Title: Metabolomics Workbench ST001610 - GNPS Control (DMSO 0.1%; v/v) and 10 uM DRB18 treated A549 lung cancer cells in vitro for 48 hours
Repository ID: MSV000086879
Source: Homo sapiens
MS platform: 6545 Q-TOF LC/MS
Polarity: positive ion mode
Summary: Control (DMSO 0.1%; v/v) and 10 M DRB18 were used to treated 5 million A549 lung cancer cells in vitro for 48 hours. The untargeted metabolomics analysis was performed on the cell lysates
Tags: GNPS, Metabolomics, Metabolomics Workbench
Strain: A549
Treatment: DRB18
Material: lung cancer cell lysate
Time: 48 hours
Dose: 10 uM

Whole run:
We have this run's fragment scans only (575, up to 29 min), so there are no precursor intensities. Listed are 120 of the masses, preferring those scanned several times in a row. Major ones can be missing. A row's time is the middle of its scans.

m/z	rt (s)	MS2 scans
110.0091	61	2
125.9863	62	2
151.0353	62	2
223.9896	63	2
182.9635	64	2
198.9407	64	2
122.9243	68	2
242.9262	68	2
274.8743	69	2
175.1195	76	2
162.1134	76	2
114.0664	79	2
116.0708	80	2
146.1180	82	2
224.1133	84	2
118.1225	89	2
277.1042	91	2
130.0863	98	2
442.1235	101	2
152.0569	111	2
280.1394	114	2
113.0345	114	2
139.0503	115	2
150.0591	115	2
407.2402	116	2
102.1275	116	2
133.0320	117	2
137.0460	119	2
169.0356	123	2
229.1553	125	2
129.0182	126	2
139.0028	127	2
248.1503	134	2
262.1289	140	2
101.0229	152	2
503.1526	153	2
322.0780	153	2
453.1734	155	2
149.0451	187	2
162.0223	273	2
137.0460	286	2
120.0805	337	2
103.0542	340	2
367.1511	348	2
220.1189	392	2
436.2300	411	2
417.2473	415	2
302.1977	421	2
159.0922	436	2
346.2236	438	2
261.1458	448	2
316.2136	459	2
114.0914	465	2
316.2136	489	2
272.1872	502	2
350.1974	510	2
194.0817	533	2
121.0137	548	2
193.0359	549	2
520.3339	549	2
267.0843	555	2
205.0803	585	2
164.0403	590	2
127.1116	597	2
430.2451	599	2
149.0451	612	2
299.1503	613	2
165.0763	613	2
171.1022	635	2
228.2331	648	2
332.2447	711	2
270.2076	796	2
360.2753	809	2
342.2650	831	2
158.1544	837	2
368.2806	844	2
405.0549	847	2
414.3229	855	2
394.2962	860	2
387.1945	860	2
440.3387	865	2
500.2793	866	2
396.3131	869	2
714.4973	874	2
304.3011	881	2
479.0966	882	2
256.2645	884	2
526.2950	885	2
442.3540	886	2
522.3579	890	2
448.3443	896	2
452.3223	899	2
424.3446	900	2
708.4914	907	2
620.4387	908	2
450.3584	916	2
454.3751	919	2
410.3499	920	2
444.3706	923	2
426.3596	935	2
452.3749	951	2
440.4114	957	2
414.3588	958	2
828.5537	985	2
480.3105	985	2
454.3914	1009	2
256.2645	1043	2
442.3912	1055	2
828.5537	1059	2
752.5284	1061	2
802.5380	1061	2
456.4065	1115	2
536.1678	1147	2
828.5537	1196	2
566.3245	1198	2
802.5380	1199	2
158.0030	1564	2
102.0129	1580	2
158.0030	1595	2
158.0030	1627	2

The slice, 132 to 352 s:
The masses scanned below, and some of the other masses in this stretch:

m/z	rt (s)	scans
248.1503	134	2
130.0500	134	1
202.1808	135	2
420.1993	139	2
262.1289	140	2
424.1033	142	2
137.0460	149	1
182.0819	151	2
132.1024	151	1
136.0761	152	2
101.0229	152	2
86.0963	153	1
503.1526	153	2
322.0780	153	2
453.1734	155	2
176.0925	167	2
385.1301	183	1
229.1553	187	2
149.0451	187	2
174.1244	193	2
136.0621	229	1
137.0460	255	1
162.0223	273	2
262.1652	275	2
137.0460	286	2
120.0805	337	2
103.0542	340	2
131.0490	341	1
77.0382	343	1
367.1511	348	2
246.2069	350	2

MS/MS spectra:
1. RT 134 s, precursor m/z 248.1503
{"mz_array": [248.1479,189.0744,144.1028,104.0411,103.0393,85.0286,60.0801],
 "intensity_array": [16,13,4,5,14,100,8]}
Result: CAR 4:0;O, C11H21NO5, [M+H]+ (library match).
Peak assignments:
60.0801 = C3H10N+
85.0286 = C4H5O2+
103.0393 = C4H7O3+
144.1028 = C7H14NO2+
248.1479 = C11H22NO5+ precursor

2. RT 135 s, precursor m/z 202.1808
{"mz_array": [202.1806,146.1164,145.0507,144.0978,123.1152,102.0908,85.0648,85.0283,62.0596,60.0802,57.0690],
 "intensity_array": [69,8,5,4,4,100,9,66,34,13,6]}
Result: C11H23NO2, [M+H]+: 4-Hydroxy-1-(2-hydroxyethyl)-2,2,6,6-tetramethylpiperidine or an isomer (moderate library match). CC1(C)CC(O)CC(C)(C)N1CCO.
Peak assignments:
62.0596 = C2H8NO+
85.0648 = C5H9O+
102.0908 = C5H12NO+
202.1806 = C11H24NO2+ precursor

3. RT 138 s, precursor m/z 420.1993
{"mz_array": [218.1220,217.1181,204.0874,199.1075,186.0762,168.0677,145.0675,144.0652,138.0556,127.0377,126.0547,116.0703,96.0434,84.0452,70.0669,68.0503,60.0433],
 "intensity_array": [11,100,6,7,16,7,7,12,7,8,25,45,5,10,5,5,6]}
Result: Likely formula C17H29N3O9 ([M+H]+, ion C17H30N3O9+). Likely class: Organooxygen compounds.
Structure candidates for C17H29N3O9 [M+H]+, most likely first:
CC(=O)NC1C(OC(C)C(N)C(=O)N2CCCC2C(=O)O)OC(CO)C(O)C1O (in silico) 20%
something else 80%
Peak assignments:
68.0503 = C4H6N+
84.0452 = C4H6NO+
116.0703 = C5H10NO2+
126.0547 = C6H8NO2+
138.0556 = C7H8NO2+
144.0652 = C6H10NO3+
186.0762 = C8H12NO4+
199.1075 = C9H15N2O3+
204.0874 = C8H14NO5+
217.1181 = C9H17N2O4+

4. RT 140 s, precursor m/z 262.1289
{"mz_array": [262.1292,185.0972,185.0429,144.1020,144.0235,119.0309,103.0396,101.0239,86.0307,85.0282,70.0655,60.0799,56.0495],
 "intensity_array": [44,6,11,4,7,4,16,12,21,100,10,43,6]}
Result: CAR 4:1;O2, C11H19NO6, [M+H]+; acylcarnitine by its class-specific fragments.
Peak assignments:
56.0495 = C3H6N+
60.0799 = C3H10N+
70.0655 = C4H8N+
85.0282 = C4H5O2+
101.0239 = C4H5O3+
103.0396 = C4H7O3+
144.1020 = C7H14NO2+
262.1292 = C11H20NO6+ precursor

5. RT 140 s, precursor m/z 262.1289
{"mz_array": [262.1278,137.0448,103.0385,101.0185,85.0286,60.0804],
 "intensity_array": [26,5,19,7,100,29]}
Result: CAR 4:1;O2, C11H19NO6, [M+H]+ (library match).
Peak assignments:
60.0804 = C3H10N+
85.0286 = C4H5O2+
103.0385 = C4H7O3+
262.1278 = C11H20NO6+ precursor

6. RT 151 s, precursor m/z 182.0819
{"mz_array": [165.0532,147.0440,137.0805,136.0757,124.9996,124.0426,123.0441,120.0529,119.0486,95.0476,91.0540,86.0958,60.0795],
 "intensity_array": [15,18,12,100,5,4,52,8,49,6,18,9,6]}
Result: Ion formula C9H12NO3+; adduct and structure open.
Peak assignments:
91.0540 = C7H7+ (C2H5NO3 lost)
119.0486 = C8H7O+ (CH5NO2 lost)
123.0441 = C7H7O2+ (C2H5NO lost)
136.0757 = C8H10NO+ (CH2O2 lost)
147.0440 = C9H7O2+ (H2O + NH3 lost)

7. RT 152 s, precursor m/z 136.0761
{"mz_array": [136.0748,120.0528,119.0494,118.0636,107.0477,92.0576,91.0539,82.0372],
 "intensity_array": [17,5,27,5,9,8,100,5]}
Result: Ion formula C8H10NO+; adduct and structure open. Possibly formed in the source.
Peak assignments:
91.0539 = C7H7+ (CH3NO lost)
119.0494 = C8H7O+ (NH3 lost)
136.0748 = C8H10NO+ precursor

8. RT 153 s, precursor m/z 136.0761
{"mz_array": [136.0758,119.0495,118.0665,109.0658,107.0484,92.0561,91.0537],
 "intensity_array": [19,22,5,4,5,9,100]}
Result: Ion formula C8H10NO+; adduct and structure open. Possibly formed in the source.
Peak assignments:
91.0537 = C7H7+ (CH3NO lost)
107.0484 = C7H7O+ (CH3N lost)
119.0495 = C8H7O+ (NH3 lost)
136.0758 = C8H10NO+ precursor

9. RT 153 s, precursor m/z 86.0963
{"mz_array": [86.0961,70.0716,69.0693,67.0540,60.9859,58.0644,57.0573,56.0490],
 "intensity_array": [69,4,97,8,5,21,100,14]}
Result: Likely formula C5H11N ([M+H]+, ion C5H12N+).
Structure candidates for C5H11N [M+H]+, most likely first:
pentan-2-imine, CCCC(C)=N 6%
2-methylbutan-1-imine, CCC(C)C=N 6%
something else 88%
Peak assignments:
56.0490 = C3H6N+ (C2H6 lost)
58.0644 = C3H8N+ (C2H4 lost)
69.0693 = C5H9+ (NH3 lost)
86.0961 = C5H12N+ precursor

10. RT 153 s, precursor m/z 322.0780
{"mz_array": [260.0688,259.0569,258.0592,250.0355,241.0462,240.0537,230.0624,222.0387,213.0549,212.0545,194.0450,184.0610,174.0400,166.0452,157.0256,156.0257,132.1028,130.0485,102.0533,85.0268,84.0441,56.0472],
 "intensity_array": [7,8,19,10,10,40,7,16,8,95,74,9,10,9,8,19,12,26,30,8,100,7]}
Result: Likely formula C11H15NO10 ([M+H]+, ion C11H16NO10+). Likely class: Carboxylic acids and derivatives.
Peak assignments:
84.0441 = C4H6NO+
174.0400 = C6H8NO5+
184.0610 = C8H10NO4+
194.0450 = C9H8NO4+
212.0545 = C9H10NO5+
222.0387 = C10H8NO5+
250.0355 = C11H8NO6+

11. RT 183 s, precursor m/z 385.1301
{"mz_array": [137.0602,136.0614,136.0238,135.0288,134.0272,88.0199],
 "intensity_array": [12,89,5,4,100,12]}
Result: Neutral formula C14H20N6O5S ([M+H]+); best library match S-adenosylhomocysteine, SMILES Nc1ncnc2c1ncn2C1OC(CSCCC(N)C(=O)O)C(O)C1O.
Peak assignments:
134.0272 = C4H8NO2S+ from *SCCC(N)C(=O)O

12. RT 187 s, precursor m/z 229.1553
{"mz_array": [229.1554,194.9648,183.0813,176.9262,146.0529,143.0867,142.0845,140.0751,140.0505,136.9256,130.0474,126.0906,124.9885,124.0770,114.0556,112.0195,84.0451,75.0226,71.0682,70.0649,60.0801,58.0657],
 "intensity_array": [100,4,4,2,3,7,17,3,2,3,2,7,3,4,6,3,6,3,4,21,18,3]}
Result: Tentative composition C11H21N2O3+. This spectrum alone may not be enough to confirm it.
Structure candidates for C11H20N2O3 [M]+, most likely first:
Tmap, CC(C(=O)N1CCCC1C(=O)[O-])[N+](C)(C)C 49%
something else 51%
Peak assignments:
58.0657 = C3H8N+
60.0801 = C3H10N+
70.0649 = C4H8N+
84.0451 = C4H6NO+
114.0556 = C5H8NO2+
126.0906 = C7H12NO+
229.1554 = C11H21N2O3+ precursor

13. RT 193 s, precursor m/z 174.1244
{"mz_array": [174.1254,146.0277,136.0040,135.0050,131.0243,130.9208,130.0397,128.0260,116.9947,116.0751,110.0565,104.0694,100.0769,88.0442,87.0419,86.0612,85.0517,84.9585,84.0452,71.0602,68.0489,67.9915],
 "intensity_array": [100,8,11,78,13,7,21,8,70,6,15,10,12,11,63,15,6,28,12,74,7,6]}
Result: Low-mass fragments fit 84.0452 C4H6NO+, 71.0602 C3H7N2+, 68.0489 C4H6N+. Often a marker: 84.0452 (glutamate or glutamine fragment); isomers are possible.

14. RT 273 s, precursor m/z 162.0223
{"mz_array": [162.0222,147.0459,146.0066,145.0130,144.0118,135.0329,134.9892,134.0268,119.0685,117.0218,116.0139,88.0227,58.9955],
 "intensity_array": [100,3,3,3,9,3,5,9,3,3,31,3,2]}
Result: Neutral losses: H2O to 144.0118, CO to 134.0268.

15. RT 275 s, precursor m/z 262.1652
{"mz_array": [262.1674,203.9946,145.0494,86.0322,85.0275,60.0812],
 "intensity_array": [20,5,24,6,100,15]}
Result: Lipid: CAR 5:0;O (C12H23NO5, [M+H]+).
Peak assignments:
60.0812 = C3H10N+
85.0275 = C4H5O2+
145.0494 = C6H9O4+
262.1674 = C12H24NO5+ precursor

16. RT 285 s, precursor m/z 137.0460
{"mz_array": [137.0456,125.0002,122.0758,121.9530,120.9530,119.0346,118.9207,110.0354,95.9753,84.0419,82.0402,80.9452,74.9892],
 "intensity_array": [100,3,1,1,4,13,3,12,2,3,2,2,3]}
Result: Likely formula C5H4N4O ([M+H]+, ion C5H5N4O+).
Structure candidates for C5H4N4O [M+H]+, most likely first:
Hypoxanthine, Oc1ncnc2nc[nH]c12 23%
Allopurinol, Oc1ncnc2n[nH]cc12 11%
something else 66%
Peak assignments:
82.0402 = C3H4N3+ (C2HNO lost)
110.0354 = C4H4N3O+ (HCN lost)
119.0346 = C5H3N4+ (H2O lost)
137.0456 = C5H5N4O+ precursor

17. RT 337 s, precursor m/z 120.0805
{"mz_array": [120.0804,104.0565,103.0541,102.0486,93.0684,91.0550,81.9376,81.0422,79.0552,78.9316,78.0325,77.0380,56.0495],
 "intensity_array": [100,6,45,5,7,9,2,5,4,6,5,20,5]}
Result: Neutral losses: NH3 to 103.0541, HCN to 93.0684, C3H6 to 78.0325. Low-mass fragments fit 103.0541 C8H7+, 77.0380 C6H5+.

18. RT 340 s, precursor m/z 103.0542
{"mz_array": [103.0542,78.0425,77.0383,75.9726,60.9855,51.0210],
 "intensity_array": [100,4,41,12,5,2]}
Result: Ion formula C8H7+; adduct and structure open.
Peak assignments:
77.0383 = C6H5+ (C2H2 lost)
103.0542 = C8H7+ precursor

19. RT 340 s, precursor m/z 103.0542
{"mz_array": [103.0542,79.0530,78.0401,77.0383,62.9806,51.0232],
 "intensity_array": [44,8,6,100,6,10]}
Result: Ion formula C8H7+; adduct and structure open.
Peak assignments:
51.0232 = C4H3+ (C4H4 lost)
77.0383 = C6H5+ (C2H2 lost)
103.0542 = C8H7+ precursor

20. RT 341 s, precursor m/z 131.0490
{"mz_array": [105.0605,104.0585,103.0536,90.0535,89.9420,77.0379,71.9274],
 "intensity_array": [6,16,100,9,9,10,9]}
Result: Ion formula C9H7O+; adduct and structure open.
Peak assignments:
77.0379 = C6H5+ (C3H2O lost)
103.0536 = C8H7+ (CO lost)

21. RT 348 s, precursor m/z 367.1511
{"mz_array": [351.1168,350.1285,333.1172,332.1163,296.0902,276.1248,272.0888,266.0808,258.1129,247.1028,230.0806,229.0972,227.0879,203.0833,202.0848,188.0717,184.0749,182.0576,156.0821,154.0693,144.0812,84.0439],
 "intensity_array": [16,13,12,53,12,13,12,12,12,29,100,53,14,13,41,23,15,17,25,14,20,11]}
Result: Tentative composition C17H23N2O7+. This spectrum alone may not be enough to confirm it.
Structure candidates for C17H22N2O7 [M+H]+, most likely first:
Tryptophan 2-C-mannoside, NC(Cc1c(C2OC(CO)C(O)C(O)C2O)[nH]c2ccccc12)C(=O)O 29%
1-beta-D-Glucopyranosyl-L-tryptophan, NC(Cc1cn(C2OC(CO)C(O)C(O)C2O)c2ccccc12)C(=O)O 9%
something else 62%
Peak assignments:
84.0439 = C4H6NO+
144.0812 = C10H10N+
182.0576 = C9H10O4+•
184.0749 = C12H10NO+
227.0879 = C6H15N2O7+
229.0972 = C13H13N2O2+
230.0806 = C13H12NO3+
258.1129 = C15H16NO3+
266.0808 = C16H12NO3+
272.0888 = C12H16O7+•
296.0902 = C14H16O7+•

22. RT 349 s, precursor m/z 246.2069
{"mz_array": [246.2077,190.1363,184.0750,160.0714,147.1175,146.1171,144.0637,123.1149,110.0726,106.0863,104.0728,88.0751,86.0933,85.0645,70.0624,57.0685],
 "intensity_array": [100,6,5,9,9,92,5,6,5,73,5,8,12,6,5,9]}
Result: Candidate ion formulas, none certain: C13H28NO3+, score 0.54. Assuming C13H28NO3+: peaks explained: 146.1171 C7H16NO2+, 106.0863 C4H12NO2+, 88.0751 C4H10NO+, 85.0645 C5H9O+.

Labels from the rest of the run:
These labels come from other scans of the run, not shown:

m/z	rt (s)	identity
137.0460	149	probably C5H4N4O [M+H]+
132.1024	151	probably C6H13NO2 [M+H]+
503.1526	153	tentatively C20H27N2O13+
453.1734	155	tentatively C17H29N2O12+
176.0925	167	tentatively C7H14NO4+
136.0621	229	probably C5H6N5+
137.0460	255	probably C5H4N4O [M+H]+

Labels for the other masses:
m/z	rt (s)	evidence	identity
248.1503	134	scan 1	putatively CAR 4:0;O, C11H21NO5 [M+H]+
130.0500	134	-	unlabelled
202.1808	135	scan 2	tentatively 4-Hydroxy-1-(2-hydroxyethyl)-2,2,6,6-tetramethylpiperidine or an isomer, C11H23NO2 [M+H]+, usually a lab contaminant
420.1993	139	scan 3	probably C17H29N3O9 [M+H]+
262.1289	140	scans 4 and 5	CAR 4:1;O2, C11H19NO6 [M+H]+
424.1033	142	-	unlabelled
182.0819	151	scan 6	C9H12NO3+
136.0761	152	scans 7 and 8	probably C8H10NO+
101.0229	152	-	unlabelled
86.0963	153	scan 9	probably C5H11N [M+H]+
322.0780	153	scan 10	probably C11H15NO10 [M+H]+
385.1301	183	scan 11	putatively S-adenosylhomocysteine, C14H20N6O5S [M+H]+
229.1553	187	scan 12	tentatively C11H21N2O3+
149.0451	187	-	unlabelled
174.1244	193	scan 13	unlabelled
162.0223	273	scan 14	unlabelled
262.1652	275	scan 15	CAR 5:0;O, C12H23NO5 [M+H]+
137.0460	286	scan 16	probably C5H4N4O [M+H]+
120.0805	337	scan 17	unlabelled
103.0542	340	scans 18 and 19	C8H7+
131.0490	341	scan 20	C9H7O+
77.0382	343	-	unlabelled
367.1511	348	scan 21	tentatively C17H23N2O7+
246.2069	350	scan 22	unlabelled